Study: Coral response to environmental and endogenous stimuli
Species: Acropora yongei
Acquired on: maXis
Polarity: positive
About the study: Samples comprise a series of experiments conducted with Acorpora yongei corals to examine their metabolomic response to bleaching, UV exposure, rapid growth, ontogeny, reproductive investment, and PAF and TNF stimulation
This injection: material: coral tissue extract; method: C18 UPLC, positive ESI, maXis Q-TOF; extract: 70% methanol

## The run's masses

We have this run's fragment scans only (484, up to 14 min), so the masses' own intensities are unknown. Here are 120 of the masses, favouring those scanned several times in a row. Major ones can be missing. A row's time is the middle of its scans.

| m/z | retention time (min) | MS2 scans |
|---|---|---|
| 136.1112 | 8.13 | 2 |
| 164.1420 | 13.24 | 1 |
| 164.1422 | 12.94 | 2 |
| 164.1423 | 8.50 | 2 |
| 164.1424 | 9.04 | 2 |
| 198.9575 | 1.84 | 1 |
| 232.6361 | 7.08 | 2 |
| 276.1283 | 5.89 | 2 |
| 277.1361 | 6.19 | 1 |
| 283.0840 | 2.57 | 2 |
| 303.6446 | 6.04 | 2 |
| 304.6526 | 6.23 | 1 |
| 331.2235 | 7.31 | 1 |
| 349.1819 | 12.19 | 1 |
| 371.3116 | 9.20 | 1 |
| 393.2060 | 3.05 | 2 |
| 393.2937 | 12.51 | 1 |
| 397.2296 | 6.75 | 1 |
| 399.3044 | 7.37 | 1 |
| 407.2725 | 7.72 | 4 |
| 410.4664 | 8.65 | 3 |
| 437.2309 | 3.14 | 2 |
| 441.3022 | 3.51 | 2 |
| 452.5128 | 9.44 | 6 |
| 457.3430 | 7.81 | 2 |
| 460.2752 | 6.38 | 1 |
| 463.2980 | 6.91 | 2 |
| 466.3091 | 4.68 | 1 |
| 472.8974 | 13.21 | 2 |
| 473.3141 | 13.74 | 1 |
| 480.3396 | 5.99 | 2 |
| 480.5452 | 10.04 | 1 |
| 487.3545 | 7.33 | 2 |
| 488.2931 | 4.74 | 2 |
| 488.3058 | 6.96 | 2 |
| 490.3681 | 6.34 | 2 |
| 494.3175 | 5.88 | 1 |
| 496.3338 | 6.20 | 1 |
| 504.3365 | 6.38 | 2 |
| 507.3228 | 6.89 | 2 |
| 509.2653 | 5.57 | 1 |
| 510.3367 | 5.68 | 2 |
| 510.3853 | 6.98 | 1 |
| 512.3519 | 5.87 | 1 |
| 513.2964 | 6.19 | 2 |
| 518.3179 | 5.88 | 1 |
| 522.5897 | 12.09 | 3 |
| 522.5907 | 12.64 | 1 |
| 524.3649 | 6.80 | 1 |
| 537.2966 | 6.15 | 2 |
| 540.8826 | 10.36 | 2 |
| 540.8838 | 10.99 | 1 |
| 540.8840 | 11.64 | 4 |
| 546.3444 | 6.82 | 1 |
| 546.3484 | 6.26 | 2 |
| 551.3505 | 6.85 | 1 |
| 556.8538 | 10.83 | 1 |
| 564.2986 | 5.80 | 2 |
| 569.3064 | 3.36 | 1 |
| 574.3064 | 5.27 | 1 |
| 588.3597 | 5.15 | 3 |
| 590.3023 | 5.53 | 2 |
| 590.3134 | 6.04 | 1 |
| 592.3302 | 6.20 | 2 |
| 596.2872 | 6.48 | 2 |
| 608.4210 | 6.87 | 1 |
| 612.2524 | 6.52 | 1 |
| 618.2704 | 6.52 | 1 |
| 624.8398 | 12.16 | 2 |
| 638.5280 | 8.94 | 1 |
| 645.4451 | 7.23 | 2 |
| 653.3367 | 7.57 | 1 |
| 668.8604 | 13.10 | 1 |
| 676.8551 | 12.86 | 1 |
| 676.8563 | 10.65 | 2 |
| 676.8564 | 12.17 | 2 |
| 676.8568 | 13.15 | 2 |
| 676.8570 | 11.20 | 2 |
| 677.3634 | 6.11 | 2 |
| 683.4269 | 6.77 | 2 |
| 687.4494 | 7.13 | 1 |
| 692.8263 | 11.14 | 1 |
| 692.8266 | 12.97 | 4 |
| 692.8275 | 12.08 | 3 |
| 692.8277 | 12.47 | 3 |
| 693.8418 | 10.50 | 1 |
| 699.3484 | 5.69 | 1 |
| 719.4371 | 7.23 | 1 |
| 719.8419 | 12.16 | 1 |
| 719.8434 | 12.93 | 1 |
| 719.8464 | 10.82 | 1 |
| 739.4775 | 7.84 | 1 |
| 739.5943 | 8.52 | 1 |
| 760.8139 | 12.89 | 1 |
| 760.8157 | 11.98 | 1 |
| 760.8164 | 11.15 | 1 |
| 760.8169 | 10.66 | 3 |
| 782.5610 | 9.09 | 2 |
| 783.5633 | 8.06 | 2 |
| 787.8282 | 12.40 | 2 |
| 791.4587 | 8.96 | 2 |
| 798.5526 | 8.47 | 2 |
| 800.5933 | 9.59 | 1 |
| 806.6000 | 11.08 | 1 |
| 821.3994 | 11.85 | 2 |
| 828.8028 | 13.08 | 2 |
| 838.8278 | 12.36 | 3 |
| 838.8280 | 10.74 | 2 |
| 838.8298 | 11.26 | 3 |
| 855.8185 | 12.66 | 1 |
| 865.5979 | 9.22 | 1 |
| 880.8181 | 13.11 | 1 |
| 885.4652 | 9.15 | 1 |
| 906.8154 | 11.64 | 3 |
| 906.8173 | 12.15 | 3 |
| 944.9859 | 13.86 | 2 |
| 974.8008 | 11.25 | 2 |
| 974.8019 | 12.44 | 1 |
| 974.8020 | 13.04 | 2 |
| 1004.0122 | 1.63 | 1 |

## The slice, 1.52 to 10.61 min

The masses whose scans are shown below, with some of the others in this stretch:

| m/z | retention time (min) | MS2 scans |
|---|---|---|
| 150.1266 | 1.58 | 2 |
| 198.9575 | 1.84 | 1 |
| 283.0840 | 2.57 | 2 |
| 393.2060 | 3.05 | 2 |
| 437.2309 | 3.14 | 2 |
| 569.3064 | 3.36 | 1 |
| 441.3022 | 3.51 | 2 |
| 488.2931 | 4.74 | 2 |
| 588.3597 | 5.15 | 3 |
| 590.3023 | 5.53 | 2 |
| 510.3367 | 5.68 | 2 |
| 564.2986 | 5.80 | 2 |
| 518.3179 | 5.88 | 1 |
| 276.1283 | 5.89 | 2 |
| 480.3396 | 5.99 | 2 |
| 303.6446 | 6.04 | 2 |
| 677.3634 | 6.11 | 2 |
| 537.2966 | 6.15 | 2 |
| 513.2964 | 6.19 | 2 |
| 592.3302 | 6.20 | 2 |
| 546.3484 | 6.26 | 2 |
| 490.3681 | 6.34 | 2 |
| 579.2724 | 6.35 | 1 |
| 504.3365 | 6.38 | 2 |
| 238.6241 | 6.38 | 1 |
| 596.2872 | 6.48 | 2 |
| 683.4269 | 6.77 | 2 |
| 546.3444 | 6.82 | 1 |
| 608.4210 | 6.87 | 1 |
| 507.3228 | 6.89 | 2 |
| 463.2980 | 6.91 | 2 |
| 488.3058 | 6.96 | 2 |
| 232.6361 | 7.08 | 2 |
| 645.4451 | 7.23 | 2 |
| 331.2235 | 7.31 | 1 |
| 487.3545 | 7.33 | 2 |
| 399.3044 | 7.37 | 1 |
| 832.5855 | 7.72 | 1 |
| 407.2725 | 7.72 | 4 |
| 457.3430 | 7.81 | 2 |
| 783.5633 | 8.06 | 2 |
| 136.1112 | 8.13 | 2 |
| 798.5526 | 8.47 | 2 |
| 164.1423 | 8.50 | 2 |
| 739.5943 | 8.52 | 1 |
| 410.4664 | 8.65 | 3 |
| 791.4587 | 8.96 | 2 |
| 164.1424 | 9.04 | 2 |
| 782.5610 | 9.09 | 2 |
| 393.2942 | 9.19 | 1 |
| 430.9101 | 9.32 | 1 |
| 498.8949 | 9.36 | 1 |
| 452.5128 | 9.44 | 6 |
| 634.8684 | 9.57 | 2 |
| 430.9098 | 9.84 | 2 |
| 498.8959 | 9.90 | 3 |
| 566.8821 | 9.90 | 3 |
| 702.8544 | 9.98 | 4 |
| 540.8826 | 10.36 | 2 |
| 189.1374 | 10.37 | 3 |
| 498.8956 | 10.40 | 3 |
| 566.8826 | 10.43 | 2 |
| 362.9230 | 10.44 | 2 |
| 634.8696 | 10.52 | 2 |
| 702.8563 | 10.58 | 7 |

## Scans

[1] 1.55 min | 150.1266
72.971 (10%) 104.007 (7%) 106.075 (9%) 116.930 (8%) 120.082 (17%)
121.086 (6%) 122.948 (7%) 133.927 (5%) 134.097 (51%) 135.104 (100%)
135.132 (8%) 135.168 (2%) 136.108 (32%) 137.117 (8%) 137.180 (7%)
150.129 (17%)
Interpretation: Best ion formula, uncertain: C10H16N+. This scan alone may not settle the call.
Peak assignments:
120.082 C8H10N+
134.097 C9H12N+
150.129 C10H16N+ (precursor)

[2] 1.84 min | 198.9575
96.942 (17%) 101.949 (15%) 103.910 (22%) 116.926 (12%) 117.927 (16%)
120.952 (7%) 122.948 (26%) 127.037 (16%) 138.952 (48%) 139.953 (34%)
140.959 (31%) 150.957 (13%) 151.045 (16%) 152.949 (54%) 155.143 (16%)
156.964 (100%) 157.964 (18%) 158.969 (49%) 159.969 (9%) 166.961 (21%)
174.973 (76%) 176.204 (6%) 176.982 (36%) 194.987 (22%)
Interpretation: Reads as inorganic or metal-containing ion. This scan alone may not settle the call.

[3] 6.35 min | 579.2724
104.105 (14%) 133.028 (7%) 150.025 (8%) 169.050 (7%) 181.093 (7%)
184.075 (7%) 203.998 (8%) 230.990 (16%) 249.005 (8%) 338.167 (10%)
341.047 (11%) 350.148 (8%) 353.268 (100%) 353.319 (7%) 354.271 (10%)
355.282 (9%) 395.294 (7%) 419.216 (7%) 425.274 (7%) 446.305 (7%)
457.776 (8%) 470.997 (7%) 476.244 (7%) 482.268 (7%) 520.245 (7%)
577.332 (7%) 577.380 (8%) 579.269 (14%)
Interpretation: Best ion formula, uncertain: C28H45NaO9P+. This ion alone may not settle the call.
Peak assignments:
133.028 C8H5O2+
169.050 C8H9O4+
579.269 C28H45NaO9P+ (precursor)

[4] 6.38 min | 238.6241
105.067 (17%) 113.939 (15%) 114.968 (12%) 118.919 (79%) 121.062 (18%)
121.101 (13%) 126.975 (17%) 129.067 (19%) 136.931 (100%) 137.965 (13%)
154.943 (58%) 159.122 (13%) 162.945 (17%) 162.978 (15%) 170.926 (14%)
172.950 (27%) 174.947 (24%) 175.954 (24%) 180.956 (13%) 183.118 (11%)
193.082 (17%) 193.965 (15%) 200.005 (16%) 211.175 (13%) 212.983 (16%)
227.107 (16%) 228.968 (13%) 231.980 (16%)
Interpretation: Reads as inorganic or metal-containing ion. This scan alone may not settle the call.

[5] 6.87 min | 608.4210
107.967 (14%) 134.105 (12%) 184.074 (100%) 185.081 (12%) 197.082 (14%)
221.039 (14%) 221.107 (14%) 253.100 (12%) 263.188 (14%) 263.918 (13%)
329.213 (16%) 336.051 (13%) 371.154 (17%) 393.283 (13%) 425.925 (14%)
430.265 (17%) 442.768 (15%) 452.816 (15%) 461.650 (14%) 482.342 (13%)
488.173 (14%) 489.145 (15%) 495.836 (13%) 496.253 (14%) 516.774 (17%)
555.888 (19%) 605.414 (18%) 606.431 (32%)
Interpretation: Best ion formula, uncertain: C31H61NO8P+. The selected precursor is its M+2 isotope peak.

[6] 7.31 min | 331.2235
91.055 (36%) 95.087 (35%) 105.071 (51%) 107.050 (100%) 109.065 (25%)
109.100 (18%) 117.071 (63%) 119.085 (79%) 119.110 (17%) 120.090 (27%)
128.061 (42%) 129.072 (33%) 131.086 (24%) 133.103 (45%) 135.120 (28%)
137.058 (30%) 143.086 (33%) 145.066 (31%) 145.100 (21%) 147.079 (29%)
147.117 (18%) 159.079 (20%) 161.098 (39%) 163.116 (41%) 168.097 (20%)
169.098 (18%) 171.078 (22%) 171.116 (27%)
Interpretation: Best ion formula, uncertain: C21H31O3+.
Peak assignments:
91.055 C7H7+
95.087 C7H11+
105.071 C8H9+
107.050 C7H7O+
109.065 C7H9O+
109.100 C8H13+
117.071 C9H9+
119.085 C9H11+
131.086 C10H11+
133.103 C10H13+
137.058 C8H9O2+
143.086 C11H11+
145.066 C10H9O+
145.100 C11H13+
147.079 C10H11O+
147.117 C11H15+
159.079 C11H11O+
161.098 C11H13O+
171.116 C13H15+

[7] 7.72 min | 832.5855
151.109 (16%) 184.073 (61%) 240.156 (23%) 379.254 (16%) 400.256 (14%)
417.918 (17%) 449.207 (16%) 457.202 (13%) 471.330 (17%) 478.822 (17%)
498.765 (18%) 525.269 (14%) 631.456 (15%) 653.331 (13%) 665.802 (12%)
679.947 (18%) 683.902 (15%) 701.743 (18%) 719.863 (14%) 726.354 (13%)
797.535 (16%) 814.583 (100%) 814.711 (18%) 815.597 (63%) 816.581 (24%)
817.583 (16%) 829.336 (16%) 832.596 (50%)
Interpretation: A weak lead: PC 40:7, C48H82NO8P, [M+H]+. Much of the strong signal is not assigned to this ion.

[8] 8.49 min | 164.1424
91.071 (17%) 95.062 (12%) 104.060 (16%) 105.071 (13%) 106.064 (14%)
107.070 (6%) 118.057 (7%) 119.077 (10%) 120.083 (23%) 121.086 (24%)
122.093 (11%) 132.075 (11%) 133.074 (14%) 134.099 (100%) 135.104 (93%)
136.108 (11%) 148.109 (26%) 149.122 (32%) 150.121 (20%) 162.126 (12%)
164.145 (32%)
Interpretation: Composition C11H18N+; not identified further. This scan alone may not settle the call. Much of the strong signal is not assigned to this ion.

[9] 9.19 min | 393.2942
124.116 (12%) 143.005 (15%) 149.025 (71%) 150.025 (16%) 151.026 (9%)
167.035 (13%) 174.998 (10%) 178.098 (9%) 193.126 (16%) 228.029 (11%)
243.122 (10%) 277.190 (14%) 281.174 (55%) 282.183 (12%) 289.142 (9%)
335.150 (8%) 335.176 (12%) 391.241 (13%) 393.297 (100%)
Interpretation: Best ion formula, uncertain: C22H42NaO4+.

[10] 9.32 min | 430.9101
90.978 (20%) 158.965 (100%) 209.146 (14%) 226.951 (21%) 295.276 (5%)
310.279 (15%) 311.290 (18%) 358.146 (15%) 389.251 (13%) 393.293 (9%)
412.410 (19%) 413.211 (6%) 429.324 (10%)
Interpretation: Reads as salt cluster ion. This scan alone may not settle the call.

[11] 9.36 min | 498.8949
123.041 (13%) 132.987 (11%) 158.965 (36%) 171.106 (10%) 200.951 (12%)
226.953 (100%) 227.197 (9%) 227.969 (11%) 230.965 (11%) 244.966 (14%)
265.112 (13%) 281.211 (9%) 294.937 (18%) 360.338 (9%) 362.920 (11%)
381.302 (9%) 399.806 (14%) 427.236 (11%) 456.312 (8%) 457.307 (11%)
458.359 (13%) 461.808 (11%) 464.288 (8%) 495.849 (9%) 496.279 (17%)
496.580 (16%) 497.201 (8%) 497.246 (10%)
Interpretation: Reads as inorganic or metal-containing ion. This scan alone may not settle the call.

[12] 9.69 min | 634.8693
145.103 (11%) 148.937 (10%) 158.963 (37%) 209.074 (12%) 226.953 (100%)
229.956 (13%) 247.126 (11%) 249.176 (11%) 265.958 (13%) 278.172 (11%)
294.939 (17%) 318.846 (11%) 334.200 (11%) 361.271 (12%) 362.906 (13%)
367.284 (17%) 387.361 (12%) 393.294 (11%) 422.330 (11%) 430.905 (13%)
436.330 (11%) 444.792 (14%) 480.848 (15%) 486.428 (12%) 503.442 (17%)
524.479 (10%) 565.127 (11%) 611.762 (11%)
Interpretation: Reads as inorganic or metal-containing ion. This scan alone may not settle the call.

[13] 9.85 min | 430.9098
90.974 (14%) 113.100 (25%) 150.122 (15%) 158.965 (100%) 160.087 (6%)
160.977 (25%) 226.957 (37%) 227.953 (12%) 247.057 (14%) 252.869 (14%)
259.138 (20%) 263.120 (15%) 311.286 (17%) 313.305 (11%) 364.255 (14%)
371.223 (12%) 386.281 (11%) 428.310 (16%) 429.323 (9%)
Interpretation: Reads as salt cluster ion. This scan alone may not settle the call.

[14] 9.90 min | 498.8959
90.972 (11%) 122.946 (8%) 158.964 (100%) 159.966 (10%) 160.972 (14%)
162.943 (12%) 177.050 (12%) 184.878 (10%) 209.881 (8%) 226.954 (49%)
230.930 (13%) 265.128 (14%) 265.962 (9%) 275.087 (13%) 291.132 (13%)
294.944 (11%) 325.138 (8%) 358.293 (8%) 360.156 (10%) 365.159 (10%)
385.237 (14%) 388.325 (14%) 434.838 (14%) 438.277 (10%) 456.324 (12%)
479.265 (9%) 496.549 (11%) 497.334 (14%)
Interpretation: Reads as inorganic or metal-containing ion. This scan alone may not settle the call.

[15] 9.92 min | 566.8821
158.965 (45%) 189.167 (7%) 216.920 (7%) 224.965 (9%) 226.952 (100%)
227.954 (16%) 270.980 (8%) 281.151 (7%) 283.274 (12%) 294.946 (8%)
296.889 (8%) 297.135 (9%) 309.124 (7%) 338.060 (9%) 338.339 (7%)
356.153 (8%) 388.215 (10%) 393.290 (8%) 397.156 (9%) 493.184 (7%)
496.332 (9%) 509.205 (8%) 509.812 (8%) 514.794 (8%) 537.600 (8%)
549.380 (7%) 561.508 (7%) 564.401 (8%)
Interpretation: Reads as inorganic or metal-containing ion. This scan alone may not settle the call.

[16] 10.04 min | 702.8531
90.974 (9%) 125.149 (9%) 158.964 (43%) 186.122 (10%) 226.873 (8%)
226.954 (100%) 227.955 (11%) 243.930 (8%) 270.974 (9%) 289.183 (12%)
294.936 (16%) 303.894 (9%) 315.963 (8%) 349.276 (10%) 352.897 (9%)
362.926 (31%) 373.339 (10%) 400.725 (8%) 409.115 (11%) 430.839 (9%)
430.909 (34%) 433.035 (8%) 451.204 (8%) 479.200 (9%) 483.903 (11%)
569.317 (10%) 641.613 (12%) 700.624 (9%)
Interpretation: Probably not a sample metabolite as such: salt cluster ion, C7H14O21P2Na9+. This scan alone may not settle the call.

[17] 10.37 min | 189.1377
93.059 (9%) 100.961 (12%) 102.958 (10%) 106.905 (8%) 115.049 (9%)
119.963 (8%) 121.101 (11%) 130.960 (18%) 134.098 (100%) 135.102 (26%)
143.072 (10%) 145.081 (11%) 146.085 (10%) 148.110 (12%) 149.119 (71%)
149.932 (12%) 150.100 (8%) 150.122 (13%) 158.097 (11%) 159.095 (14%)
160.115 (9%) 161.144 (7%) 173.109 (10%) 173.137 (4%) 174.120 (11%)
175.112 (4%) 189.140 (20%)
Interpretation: Best ion formula, uncertain: C12H17N2+. This scan alone may not settle the call.
Peak assignments:
121.101 C9H13+
134.098 C9H12N+
148.110 C10H14N+
158.097 C11H12N+
173.109 C11H13N2+
189.140 C12H17N2+ (precursor)

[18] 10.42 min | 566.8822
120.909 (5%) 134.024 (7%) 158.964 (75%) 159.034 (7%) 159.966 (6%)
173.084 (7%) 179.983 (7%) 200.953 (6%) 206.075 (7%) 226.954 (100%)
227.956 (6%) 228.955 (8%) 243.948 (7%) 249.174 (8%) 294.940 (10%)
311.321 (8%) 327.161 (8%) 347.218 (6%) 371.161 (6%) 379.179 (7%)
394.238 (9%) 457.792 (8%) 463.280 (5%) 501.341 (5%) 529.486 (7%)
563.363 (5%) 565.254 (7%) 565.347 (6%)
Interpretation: Reads as inorganic or metal-containing ion. This scan alone may not settle the call.

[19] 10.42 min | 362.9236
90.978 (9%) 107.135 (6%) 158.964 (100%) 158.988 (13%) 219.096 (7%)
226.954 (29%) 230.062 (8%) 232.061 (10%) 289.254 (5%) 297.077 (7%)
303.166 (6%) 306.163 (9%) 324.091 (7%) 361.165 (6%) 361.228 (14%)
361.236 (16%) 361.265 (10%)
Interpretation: Reads as salt cluster ion. This scan alone may not settle the call.

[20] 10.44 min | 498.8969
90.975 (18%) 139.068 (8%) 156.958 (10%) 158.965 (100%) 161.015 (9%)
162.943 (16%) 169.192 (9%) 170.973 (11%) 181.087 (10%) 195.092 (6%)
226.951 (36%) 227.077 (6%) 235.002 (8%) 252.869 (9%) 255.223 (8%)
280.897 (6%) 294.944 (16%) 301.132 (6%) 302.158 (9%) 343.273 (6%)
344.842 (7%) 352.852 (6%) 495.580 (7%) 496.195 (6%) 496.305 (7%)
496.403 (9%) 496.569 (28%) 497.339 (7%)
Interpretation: Reads as salt cluster ion. This scan alone may not settle the call.

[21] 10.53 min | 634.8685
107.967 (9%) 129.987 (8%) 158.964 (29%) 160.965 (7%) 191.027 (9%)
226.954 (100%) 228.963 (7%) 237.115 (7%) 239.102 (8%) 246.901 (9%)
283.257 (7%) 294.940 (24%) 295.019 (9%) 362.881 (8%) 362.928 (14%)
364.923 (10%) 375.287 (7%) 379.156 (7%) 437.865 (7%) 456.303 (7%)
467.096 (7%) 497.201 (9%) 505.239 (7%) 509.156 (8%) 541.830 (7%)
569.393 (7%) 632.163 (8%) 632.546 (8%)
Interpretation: Reads as inorganic or metal-containing ion. This scan alone may not settle the call.

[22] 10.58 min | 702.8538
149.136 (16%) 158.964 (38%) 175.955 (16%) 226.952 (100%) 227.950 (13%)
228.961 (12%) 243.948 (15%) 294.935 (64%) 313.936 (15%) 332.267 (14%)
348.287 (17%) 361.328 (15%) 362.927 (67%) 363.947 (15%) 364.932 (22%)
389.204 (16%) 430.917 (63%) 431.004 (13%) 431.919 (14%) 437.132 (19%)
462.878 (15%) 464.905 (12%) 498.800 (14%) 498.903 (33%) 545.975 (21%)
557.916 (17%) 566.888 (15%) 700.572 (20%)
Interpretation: Probably not a sample metabolite as such: salt cluster ion, C7H14O21P2Na9+. This scan alone may not settle the call.

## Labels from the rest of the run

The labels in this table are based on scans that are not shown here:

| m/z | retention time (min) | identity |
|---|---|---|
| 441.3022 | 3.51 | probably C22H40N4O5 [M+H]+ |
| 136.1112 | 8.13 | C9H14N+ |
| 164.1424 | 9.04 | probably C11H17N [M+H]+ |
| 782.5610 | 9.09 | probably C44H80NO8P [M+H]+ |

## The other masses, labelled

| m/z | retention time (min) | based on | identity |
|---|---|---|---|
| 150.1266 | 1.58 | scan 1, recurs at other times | tentatively C10H16N+ (perhaps background, or a peak's tail) |
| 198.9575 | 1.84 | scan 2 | probably an inorganic or metal-containing ion |
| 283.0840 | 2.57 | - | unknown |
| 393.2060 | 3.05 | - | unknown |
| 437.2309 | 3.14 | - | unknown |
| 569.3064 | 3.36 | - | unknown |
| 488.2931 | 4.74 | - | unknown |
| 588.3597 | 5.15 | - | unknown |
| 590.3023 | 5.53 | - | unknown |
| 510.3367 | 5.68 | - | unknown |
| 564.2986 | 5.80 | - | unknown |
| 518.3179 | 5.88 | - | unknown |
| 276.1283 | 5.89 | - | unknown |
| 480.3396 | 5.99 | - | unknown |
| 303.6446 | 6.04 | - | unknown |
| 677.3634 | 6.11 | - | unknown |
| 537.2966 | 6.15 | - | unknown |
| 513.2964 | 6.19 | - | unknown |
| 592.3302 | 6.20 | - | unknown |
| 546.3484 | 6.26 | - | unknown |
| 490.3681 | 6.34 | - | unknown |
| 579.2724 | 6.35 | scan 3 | tentatively C28H45NaO9P+ |
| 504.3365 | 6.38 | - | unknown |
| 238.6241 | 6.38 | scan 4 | probably an inorganic or metal-containing ion |
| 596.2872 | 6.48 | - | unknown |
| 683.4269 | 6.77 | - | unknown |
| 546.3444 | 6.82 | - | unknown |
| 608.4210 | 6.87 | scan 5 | perhaps an isotope peak of C31H61NO8P+ |
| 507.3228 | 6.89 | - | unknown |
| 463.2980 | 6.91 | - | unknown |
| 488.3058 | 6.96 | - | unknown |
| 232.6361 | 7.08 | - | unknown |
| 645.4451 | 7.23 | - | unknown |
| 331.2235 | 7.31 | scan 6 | tentatively C21H31O3+ |
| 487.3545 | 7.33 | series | likely an ethoxylated polymer, one of a series with steps of C2H4O |
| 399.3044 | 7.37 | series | likely an ethoxylated polymer, one of a series with steps of C2H4O |
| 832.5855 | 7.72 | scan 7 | tentatively PC 40:7, C48H82NO8P [M+H]+ (the spectrum may be mixed) |
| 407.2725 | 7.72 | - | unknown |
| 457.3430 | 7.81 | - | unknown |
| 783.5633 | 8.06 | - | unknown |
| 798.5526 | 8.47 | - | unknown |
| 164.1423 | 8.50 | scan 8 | probably C11H18N+ (the spectrum may be mixed) |
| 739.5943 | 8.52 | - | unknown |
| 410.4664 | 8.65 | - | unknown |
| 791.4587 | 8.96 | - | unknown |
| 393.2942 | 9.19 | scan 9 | tentatively C22H42NaO4+ |
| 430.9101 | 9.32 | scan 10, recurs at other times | probably a salt cluster ion (perhaps background, or a peak's tail) |
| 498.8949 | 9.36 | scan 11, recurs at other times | probably an inorganic or metal-containing ion (perhaps background, or a peak's tail) |
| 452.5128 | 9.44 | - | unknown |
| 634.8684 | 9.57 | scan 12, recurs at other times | probably an inorganic or metal-containing ion (perhaps background, or a peak's tail) |
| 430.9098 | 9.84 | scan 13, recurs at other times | probably a salt cluster ion (perhaps background, or a peak's tail) |
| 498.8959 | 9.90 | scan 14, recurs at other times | probably an inorganic or metal-containing ion (perhaps background, or a peak's tail) |
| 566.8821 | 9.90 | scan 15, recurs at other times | probably an inorganic or metal-containing ion (perhaps background, or a peak's tail) |
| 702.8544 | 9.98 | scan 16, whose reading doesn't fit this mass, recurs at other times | unknown (perhaps background, or a peak's tail) |
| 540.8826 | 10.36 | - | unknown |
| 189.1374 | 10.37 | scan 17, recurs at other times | tentatively C12H17N2+ (perhaps background, or a peak's tail) |
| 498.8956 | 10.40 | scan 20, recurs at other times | probably a salt cluster ion (perhaps background, or a peak's tail) |
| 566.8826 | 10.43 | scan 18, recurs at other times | probably an inorganic or metal-containing ion (perhaps background, or a peak's tail) |
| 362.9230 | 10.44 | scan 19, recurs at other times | probably a salt cluster ion (perhaps background, or a peak's tail) |
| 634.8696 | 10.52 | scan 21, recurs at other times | probably an inorganic or metal-containing ion (perhaps background, or a peak's tail) |
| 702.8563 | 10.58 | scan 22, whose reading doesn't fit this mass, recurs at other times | unknown (perhaps background, or a peak's tail) |